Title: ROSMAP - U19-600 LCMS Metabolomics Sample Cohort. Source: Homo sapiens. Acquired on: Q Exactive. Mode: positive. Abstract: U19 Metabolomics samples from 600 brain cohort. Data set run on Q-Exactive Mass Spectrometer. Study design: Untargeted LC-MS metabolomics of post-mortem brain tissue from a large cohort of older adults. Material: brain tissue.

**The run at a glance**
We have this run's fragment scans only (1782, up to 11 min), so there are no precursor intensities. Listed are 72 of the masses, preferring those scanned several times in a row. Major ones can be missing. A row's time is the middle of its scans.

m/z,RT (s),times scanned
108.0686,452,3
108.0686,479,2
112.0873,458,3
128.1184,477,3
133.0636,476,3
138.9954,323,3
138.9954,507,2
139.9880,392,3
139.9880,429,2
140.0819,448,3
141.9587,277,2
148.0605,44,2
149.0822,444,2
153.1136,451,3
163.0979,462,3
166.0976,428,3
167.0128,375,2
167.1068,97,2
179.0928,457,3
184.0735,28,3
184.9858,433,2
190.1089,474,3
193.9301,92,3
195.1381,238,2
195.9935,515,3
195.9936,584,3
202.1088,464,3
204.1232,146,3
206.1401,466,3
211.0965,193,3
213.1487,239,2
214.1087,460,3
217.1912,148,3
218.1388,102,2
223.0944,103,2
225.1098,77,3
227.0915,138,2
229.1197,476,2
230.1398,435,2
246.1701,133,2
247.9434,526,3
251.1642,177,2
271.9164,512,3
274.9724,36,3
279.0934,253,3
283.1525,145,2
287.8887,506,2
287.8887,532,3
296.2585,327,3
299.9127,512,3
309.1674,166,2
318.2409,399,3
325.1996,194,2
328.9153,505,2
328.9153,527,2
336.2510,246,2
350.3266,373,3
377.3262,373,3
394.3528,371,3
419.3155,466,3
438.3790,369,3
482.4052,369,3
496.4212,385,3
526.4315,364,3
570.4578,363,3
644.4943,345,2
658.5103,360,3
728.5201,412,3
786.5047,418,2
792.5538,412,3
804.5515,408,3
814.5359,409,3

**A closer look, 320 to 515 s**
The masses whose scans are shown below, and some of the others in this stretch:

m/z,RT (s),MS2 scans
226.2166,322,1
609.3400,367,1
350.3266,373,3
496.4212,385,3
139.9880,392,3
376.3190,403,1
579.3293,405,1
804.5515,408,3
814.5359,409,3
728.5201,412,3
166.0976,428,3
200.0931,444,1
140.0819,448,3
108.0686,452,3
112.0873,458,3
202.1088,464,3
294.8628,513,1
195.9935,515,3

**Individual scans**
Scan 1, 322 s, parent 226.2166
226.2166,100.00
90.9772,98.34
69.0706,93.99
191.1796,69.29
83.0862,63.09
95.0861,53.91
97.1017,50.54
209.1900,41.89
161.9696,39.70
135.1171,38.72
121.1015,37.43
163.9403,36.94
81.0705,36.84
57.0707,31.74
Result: Composition C14H28NO+; not identified further.
Peaks:
226.2166 C14H28NO+ precursor
209.1900 C14H25O+
191.1796 C14H23+
121.1015 C9H13+
97.1017 C7H13+
95.0861 C7H11+
83.0862 C6H11+
81.0705 C6H9+
69.0706 C5H9+
57.0707 C4H9+

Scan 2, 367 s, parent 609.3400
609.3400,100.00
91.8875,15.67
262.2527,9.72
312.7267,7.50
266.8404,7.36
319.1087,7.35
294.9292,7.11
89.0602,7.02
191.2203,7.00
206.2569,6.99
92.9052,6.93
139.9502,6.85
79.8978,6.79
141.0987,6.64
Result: Composition C34H50NaO8+; not identified further. This ion alone may not settle the call.

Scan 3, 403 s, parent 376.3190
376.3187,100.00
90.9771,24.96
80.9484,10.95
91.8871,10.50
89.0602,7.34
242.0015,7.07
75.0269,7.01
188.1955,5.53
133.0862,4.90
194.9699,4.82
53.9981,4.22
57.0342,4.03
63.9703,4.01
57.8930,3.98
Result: Fragments with one fitting formula: 133.0862 C6H13O3+, 89.0602 C4H9O2+. No confident formula. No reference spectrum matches.

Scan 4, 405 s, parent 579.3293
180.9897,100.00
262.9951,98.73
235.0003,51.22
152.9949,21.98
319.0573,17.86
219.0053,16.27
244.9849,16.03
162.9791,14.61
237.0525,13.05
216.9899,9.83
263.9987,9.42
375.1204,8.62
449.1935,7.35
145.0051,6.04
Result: Ion formula probably C28H52O10P+.
Peaks:
262.9951 C8H8O8P+
244.9849 C8H6O7P+
237.0525 C8H14O6P+
235.0003 C7H8O7P+
219.0053 C7H8O6P+
216.9899 C7H6O6P+
180.9897 C4H6O6P+
162.9791 C4H4O5P+
152.9949 C3H6O5P+
145.0051 C5H6O3P+

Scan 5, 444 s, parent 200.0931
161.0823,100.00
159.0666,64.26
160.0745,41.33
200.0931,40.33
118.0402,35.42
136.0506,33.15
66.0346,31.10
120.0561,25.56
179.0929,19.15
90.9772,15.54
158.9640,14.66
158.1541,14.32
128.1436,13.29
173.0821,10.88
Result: Ion formula probably C10H10N5+. This ion alone may not settle the call.
Peaks:
200.0931 C10H10N5+ precursor
173.0821 C9H9N4+
161.0823 C8H9N4+
160.0745 C8H8N4+•
159.0666 C8H7N4+
120.0561 C6H6N3+
118.0402 C6H4N3+
66.0346 C4H4N+

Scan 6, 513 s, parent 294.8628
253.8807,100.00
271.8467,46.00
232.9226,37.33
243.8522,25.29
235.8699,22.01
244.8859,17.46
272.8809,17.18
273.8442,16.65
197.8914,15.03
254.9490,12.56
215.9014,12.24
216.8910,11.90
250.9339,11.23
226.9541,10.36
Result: Likely inorganic or metal-containing ion.

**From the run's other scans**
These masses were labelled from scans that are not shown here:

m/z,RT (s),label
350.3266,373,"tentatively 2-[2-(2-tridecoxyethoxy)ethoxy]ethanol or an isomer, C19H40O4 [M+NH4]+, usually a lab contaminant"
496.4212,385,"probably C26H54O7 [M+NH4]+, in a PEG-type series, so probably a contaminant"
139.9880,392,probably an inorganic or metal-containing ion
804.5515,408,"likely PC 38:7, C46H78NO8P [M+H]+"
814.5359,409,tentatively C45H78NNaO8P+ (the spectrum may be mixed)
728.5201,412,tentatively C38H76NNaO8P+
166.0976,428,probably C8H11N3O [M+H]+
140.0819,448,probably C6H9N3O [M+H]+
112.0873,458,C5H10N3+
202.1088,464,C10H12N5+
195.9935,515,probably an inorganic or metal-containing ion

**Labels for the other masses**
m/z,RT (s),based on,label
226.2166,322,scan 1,C14H28NO+
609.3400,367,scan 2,probably C34H50NaO8+
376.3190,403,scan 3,no label
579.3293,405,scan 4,tentatively C28H52O10P+
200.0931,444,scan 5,tentatively C10H10N5+
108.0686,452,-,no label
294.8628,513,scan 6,probably an inorganic or metal-containing ion